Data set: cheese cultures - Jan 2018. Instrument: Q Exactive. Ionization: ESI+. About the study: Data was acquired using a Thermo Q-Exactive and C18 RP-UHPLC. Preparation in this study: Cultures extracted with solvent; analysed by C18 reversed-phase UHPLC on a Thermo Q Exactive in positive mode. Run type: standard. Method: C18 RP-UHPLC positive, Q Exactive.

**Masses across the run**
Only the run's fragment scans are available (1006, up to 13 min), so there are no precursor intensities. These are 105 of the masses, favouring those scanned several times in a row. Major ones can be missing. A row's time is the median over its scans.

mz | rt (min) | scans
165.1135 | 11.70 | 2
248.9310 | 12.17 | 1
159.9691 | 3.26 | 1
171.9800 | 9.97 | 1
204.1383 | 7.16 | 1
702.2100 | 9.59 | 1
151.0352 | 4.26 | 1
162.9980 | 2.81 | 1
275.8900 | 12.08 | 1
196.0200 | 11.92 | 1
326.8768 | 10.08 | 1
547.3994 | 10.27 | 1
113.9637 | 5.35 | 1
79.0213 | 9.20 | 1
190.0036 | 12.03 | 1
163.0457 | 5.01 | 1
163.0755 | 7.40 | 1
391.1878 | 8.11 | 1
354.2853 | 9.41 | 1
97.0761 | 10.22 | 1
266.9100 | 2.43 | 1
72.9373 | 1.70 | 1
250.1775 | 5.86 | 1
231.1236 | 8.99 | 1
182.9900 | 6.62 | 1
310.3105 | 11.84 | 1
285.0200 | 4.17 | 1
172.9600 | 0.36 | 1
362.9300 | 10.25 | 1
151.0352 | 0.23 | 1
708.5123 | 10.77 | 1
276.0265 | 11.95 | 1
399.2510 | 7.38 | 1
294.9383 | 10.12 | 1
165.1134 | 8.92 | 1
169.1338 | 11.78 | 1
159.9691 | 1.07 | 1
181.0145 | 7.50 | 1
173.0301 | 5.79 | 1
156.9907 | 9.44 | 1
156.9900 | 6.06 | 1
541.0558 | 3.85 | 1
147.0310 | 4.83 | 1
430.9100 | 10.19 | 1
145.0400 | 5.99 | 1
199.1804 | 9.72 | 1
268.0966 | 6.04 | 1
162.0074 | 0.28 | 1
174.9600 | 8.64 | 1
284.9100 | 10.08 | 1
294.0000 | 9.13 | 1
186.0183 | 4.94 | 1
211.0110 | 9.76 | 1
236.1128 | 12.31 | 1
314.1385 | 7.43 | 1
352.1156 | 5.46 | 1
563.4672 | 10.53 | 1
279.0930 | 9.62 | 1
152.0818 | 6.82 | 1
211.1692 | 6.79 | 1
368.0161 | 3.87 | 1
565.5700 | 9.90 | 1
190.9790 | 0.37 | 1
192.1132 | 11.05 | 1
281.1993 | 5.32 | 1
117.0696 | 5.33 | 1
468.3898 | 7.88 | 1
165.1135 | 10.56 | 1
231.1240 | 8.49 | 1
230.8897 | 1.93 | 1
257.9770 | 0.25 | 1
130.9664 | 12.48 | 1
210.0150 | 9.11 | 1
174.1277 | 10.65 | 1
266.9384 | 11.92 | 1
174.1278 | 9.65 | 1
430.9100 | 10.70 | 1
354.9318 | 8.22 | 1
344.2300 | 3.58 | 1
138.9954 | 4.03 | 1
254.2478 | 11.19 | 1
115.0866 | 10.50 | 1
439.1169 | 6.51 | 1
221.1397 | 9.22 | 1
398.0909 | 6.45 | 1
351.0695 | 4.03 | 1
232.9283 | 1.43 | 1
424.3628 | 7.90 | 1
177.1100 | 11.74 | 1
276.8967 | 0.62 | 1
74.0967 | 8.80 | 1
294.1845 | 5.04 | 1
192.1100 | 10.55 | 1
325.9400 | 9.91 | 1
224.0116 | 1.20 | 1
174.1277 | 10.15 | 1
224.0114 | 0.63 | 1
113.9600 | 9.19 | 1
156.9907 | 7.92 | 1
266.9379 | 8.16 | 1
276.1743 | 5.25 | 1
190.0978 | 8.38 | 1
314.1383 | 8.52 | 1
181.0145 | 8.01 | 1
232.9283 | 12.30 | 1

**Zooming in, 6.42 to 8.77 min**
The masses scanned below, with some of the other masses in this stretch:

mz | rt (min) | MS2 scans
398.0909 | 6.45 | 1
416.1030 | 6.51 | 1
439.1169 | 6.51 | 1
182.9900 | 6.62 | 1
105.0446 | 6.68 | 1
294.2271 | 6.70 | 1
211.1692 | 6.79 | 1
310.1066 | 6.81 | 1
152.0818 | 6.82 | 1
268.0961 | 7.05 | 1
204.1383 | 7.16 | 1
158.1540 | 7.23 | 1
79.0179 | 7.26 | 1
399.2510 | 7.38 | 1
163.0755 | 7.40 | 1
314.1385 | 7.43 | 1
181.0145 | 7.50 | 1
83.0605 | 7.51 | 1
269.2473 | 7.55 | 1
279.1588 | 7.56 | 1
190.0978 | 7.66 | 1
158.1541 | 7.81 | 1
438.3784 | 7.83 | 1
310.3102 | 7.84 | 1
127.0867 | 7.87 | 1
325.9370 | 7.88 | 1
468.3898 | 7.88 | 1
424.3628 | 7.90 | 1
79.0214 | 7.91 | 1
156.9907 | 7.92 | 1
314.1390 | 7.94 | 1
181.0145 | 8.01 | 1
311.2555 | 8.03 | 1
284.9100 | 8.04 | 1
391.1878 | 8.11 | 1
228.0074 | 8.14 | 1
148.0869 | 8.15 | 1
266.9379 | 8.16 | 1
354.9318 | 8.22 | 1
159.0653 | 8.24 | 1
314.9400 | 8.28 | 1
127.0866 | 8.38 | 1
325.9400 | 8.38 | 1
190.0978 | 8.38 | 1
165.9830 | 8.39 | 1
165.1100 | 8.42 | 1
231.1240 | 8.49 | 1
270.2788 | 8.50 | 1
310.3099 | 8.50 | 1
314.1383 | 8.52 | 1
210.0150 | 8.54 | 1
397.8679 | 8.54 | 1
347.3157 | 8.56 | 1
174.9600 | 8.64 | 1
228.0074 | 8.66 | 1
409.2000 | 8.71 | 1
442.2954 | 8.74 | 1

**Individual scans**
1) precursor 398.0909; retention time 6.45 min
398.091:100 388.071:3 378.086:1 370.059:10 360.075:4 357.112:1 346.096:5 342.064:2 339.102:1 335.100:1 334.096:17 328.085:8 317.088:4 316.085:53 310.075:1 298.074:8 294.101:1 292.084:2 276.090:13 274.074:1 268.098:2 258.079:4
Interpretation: Mass differences fit C2H4 to 370.059. Tentative formulas, best first: C17H20NO8S+, score 0.56. Under C17H20NO8S+: assigned ions: 370.059 C15H16NO8S+, 360.075 C14H18NO8S+, 342.064 C14H16NO7S+, 328.085 C14H18NO6S+, 316.085 C13H18NO6S+, 298.074 C13H16NO5S+, 258.079 C11H16NO4S+.

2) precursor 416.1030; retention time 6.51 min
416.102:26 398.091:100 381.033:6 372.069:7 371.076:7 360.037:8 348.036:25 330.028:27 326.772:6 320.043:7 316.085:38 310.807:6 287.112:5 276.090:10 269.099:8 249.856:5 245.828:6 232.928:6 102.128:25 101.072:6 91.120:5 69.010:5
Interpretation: Unassigned.

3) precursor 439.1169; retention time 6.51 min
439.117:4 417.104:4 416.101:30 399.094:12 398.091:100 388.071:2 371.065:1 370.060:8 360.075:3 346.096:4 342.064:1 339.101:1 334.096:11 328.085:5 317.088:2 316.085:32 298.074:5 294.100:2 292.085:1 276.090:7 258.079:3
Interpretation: Tentative formulas, best first: C19H23N2O8S+, score 0.23.

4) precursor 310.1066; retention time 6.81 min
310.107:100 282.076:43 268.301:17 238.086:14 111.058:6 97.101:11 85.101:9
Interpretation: Tentative composition C18H16NO4+.
Annotated peaks:
  m/z 238.086 C15H12NO2+ loss of C3H4O2
  m/z 282.076 C16H12NO4+ loss of C2H4
  m/z 310.107 C18H16NO4+ precursor
Ranked candidates for C18H15NO4 [M+H]+:
  0.17 ethyl 4-(1,3-dioxo-4H-isoquinolin-2-yl)benzoate, CCOC(=O)c1ccc(N2C(=O)Cc3ccccc3C2=O)cc1
  0.83 other

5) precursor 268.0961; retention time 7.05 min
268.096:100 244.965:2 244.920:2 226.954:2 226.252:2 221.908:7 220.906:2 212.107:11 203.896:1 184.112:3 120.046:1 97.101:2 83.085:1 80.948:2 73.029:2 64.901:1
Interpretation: Ion formula C16H14NO3+; adduct and structure open.

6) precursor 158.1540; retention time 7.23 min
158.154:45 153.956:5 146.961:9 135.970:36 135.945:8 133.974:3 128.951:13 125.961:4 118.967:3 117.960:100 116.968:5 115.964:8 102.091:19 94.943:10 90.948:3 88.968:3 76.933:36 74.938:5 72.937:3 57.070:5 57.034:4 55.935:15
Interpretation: Likely formula C9H19NO ([M+H]+, ion C9H20NO+). Some main peaks are unassigned, so the spectrum may be mixed.

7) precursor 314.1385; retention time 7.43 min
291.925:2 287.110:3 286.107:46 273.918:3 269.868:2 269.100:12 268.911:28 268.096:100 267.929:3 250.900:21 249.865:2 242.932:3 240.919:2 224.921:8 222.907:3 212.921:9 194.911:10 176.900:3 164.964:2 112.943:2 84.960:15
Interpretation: [M+H]+ of C18H19NO4; probably Coumarin 314, CCOC(=O)c1cc2cc3c4c(c2oc1=O)CCCN4CCC3 or a near isomer. Likely class: Coumarins and derivatives.
Annotated peaks:
  m/z 268.096 C16H14NO3+ loss of C2H6O
  m/z 286.107 C16H16NO4+ loss of C2H4
Ranked candidates for C18H19NO4 [M+H]+:
  0.44 Coumarin 314, CCOC(=O)c1cc2cc3c4c(c2oc1=O)CCCN4CCC3
  0.56 other

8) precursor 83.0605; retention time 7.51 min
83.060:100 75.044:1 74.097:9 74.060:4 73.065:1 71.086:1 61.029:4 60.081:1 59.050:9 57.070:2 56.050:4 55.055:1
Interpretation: Tentative composition C4H7N2+.

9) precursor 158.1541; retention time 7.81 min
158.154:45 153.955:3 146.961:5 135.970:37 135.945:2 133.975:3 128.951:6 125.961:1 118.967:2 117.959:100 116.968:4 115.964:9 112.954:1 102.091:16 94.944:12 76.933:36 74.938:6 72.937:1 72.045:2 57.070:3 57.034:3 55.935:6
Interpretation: Tentative composition C9H20NO+. Some main peaks are unassigned, so the spectrum may be mixed.

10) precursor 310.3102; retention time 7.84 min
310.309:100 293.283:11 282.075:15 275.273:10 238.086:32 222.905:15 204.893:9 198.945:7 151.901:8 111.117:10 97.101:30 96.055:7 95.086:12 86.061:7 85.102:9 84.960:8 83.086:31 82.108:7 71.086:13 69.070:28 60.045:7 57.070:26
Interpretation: Tentative composition C20H40NO+.
Annotated peaks:
  m/z 57.070 C4H9+
  m/z 60.045 C2H6NO+
  m/z 69.070 C5H9+
  m/z 71.086 C5H11+
  m/z 83.086 C6H11+
  m/z 85.102 C6H13+
  m/z 86.061 C4H8NO+
  m/z 95.086 C7H11+
  m/z 97.101 C7H13+
  m/z 111.117 C8H15+ loss of C12H25NO
  m/z 275.273 C20H35+ loss of H2O + NH3
  m/z 293.283 C20H37O+ loss of NH3
  m/z 310.309 C20H40NO+ precursor

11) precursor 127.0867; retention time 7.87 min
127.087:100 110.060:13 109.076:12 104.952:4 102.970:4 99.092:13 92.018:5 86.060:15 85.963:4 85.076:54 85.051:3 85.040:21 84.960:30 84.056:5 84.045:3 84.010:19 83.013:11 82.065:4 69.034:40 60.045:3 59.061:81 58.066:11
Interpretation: Tentatively 2,4-dimethyl-4,5-dihydro-1H-pyrimidin-6-one, CC1=NC(C)CC(=O)N1 (C6H10N2O, [M+H]+).
Annotated peaks:
  m/z 58.066 C3H8N+ loss of C3H3NO
  m/z 59.061 C2H7N2+ loss of C4H4O
  m/z 60.045 C2H6NO+ loss of C4H5N
  m/z 69.034 C4H5O+ loss of C2H6N2
  m/z 82.065 C5H8N+ loss of CH3NO
  m/z 84.045 C4H6NO+ loss of C2H5N
  m/z 85.040 C3H5N2O+ loss of C3H6
  m/z 85.076 C4H9N2+ loss of C2H2O
  m/z 86.060 C4H8NO+ loss of C2H3N
  m/z 99.092 C5H11N2+ loss of CO
  m/z 109.076 C6H9N2+ loss of H2O
  m/z 110.060 C6H8NO+ loss of NH3
  m/z 127.087 C6H11N2O+ precursor
Ranked candidates for C6H10N2O [M+H]+:
  0.63 2,4-dimethyl-4,5-dihydro-1H-pyrimidin-6-one, CC1=NC(C)CC(=O)N1
  0.04 2-methyl-1,4,5,6-tetrahydro-1,3-diazepin-7-one, CC1=NCCCC(=O)N1
  0.33 other

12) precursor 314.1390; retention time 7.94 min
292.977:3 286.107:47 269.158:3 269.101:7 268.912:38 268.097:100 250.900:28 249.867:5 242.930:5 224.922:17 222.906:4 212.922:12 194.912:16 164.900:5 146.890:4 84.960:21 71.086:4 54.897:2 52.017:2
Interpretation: [M+H]+ of C18H19NO4; probably Coumarin 314, CCOC(=O)c1cc2cc3c4c(c2oc1=O)CCCN4CCC3 or a near isomer. Likely class: Coumarins and derivatives.
Annotated peaks:
  m/z 71.086 C5H11+
  m/z 268.097 C16H14NO3+ loss of C2H6O
  m/z 286.107 C16H16NO4+ loss of C2H4
Ranked candidates for C18H19NO4 [M+H]+:
  0.43 Coumarin 314, CCOC(=O)c1cc2cc3c4c(c2oc1=O)CCCN4CCC3
  0.57 other

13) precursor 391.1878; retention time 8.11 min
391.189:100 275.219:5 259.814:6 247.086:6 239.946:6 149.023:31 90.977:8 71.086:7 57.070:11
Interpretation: No confident match or formula.

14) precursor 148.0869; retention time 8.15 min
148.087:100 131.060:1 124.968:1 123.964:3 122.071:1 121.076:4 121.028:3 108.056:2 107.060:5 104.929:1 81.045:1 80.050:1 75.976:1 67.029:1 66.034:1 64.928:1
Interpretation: Ion formula C8H10N3+; adduct and structure open.
Annotated peaks:
  m/z 66.034 C4H4N+ loss of C4H6N2
  m/z 67.029 C3H3N2+ loss of C5H7N
  m/z 80.050 C5H6N+ loss of C3H4N2
  m/z 81.045 C4H5N2+ loss of C4H5N
  m/z 107.060 C6H7N2+ loss of C2H3N
  m/z 108.056 C5H6N3+ loss of C3H4
  m/z 121.076 C7H9N2+ loss of HCN
  m/z 122.071 C6H8N3+ loss of C2H2
  m/z 131.060 C8H7N2+ loss of NH3
  m/z 148.087 C8H10N3+ precursor

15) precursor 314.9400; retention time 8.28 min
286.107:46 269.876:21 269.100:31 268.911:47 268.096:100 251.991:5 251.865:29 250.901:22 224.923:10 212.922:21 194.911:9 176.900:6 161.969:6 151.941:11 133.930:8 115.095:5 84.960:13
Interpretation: Likely inorganic or metal-containing ion.

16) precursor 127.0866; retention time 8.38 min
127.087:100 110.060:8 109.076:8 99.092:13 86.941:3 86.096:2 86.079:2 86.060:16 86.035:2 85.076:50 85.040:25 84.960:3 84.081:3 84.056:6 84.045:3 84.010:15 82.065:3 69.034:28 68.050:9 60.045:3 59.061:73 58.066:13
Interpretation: Ion formula C6H11N2O+; adduct and structure open.
Annotated peaks:
  m/z 58.066 C3H8N+ loss of C3H3NO
  m/z 59.061 C2H7N2+ loss of C4H4O
  m/z 60.045 C2H6NO+ loss of C4H5N
  m/z 68.050 C4H6N+ loss of C2H5NO
  m/z 69.034 C4H5O+ loss of C2H6N2
  m/z 82.065 C5H8N+ loss of CH3NO
  m/z 85.040 C3H5N2O+ loss of C3H6
  m/z 85.076 C4H9N2+ loss of C2H2O
  m/z 86.060 C4H8NO+ loss of C2H3N
  m/z 99.092 C5H11N2+ loss of CO
  m/z 109.076 C6H9N2+ loss of H2O
  m/z 110.060 C6H8NO+ loss of NH3
  m/z 127.087 C6H11N2O+ precursor

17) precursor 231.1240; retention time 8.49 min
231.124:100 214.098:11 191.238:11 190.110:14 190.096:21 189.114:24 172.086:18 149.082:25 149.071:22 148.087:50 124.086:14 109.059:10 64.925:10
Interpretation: Ion formula C12H15N4O+; adduct and structure open.
Annotated peaks:
  m/z 124.086 C6H10N3+ loss of C6H5NO
  m/z 148.087 C8H10N3+ loss of C4H5NO
  m/z 149.071 C8H9N2O+ loss of C4H6N2
  m/z 149.082 C7H9N4+ loss of C5H6O
  m/z 172.086 C10H10N3+ loss of C2H5NO
  m/z 189.114 C10H13N4+ loss of C2H2O
  m/z 190.110 C11H14N2O+•
  m/z 214.098 C12H12N3O+ loss of NH3
  m/z 231.124 C12H15N4O+ precursor

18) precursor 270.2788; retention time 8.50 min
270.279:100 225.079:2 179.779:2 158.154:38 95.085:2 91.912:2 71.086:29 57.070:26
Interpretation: Ion formula C17H36NO+; adduct and structure open.
Annotated peaks:
  m/z 57.070 C4H9+
  m/z 71.086 C5H11+ loss of C12H25NO
  m/z 95.085 C7H11+
  m/z 158.154 C9H20NO+ loss of C8H16
  m/z 270.279 C17H36NO+ precursor

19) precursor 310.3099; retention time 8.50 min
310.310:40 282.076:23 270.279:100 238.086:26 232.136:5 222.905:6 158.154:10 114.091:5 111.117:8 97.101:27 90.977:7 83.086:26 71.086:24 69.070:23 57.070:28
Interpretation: Tentative composition C20H40NO+.
Annotated peaks:
  m/z 57.070 C4H9+
  m/z 69.070 C5H9+
  m/z 71.086 C5H11+
  m/z 83.086 C6H11+
  m/z 97.101 C7H13+
  m/z 111.117 C8H15+ loss of C12H25NO
  m/z 114.091 C6H12NO+ loss of C14H28
  m/z 158.154 C9H20NO+ loss of C11H20
  m/z 270.279 C17H36NO+ loss of C3H4
  m/z 310.310 C20H40NO+ precursor

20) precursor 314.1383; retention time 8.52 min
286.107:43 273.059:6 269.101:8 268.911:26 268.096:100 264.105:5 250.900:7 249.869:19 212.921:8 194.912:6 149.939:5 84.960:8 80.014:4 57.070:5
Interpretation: [M+H]+ of C18H19NO4; probably Coumarin 314, CCOC(=O)c1cc2cc3c4c(c2oc1=O)CCCN4CCC3 or a near isomer. Likely class: Coumarins and derivatives.
Annotated peaks:
  m/z 57.070 C4H9+
  m/z 80.014 C4H2NO+
  m/z 268.096 C16H14NO3+ loss of C2H6O
  m/z 286.107 C16H16NO4+ loss of C2H4
Ranked candidates for C18H19NO4 [M+H]+:
  0.43 Coumarin 314, CCOC(=O)c1cc2cc3c4c(c2oc1=O)CCCN4CCC3
  0.57 other

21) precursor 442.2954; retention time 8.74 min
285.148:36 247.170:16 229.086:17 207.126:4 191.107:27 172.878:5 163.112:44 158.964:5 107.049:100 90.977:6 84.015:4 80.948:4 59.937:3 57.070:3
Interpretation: Likely formula C27H36O4 ([M+NH4]+, ion C27H40NO4+). Likely class: Benzene and substituted derivatives.
Annotated peaks:
  m/z 107.049 C7H7O+
  m/z 163.112 C11H15O+
  m/z 191.107 C12H15O2+
  m/z 229.086 C14H13O3+
  m/z 247.170 C16H23O2+ loss of C11H17NO2
  m/z 285.148 C18H21O3+ loss of C9H19NO

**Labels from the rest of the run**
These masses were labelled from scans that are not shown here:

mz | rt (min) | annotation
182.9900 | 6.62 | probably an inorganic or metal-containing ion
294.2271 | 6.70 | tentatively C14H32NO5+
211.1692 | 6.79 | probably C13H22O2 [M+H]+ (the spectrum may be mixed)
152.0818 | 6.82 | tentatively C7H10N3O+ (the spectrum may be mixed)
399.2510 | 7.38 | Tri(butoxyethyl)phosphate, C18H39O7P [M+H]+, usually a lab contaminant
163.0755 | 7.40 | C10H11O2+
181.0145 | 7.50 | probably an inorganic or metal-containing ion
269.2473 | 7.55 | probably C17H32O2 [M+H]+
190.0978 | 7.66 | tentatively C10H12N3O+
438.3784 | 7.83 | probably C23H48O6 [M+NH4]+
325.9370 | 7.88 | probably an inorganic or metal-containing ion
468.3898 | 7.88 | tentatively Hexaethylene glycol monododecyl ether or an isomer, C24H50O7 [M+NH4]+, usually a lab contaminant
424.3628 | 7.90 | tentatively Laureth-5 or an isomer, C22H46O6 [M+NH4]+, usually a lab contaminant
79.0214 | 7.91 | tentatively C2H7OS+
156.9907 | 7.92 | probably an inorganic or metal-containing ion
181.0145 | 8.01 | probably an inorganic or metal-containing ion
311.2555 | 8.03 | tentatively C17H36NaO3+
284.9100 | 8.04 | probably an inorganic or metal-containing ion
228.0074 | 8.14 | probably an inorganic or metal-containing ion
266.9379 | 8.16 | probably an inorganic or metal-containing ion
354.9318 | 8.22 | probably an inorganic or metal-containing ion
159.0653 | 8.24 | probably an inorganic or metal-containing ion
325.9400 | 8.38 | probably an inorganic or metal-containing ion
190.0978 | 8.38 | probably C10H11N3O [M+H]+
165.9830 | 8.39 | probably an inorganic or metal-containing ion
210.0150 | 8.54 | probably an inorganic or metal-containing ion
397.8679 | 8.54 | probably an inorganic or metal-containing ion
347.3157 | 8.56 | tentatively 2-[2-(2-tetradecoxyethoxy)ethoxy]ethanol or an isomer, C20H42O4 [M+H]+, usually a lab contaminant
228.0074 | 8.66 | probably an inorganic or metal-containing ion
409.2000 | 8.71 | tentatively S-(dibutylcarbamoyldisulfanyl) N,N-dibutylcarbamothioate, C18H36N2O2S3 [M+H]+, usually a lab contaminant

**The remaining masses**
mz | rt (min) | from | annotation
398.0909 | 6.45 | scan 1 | not assigned
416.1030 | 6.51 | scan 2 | not assigned
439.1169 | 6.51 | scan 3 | not assigned
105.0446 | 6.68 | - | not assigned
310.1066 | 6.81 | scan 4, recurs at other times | tentatively C18H16NO4+ (perhaps background, or a peak's tail)
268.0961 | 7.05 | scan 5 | probably C16H14NO3+
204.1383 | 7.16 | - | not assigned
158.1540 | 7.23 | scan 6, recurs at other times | probably C9H19NO [M+H]+ (the spectrum may be mixed) (perhaps background, or a peak's tail)
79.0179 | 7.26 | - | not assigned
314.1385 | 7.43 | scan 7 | likely Coumarin 314 or an isomer, C18H19NO4 [M+H]+, usually a lab contaminant
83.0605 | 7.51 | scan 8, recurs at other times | tentatively C4H7N2+ (perhaps background, or a peak's tail)
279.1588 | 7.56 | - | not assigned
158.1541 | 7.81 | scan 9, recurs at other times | tentatively C9H20NO+ (the spectrum may be mixed) (perhaps background, or a peak's tail)
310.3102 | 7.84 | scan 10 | tentatively C20H40NO+
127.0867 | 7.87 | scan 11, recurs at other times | tentatively 2,4-dimethyl-4,5-dihydro-1H-pyrimidin-6-one, C6H10N2O [M+H]+ (perhaps background, or a peak's tail)
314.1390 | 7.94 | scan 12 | likely Coumarin 314 or an isomer, C18H19NO4 [M+H]+, usually a lab contaminant
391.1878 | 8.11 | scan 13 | not assigned
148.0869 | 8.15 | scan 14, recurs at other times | C8H10N3+ (perhaps background, or a peak's tail)
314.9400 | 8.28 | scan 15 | probably an inorganic or metal-containing ion
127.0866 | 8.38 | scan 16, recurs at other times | C6H11N2O+ (perhaps background, or a peak's tail)
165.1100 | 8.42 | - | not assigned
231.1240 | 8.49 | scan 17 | C12H15N4O+
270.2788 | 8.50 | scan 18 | C17H36NO+
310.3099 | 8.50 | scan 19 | tentatively C20H40NO+
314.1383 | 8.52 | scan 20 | likely Coumarin 314 or an isomer, C18H19NO4 [M+H]+, usually a lab contaminant
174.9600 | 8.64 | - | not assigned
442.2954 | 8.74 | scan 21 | probably C27H36O4 [M+NH4]+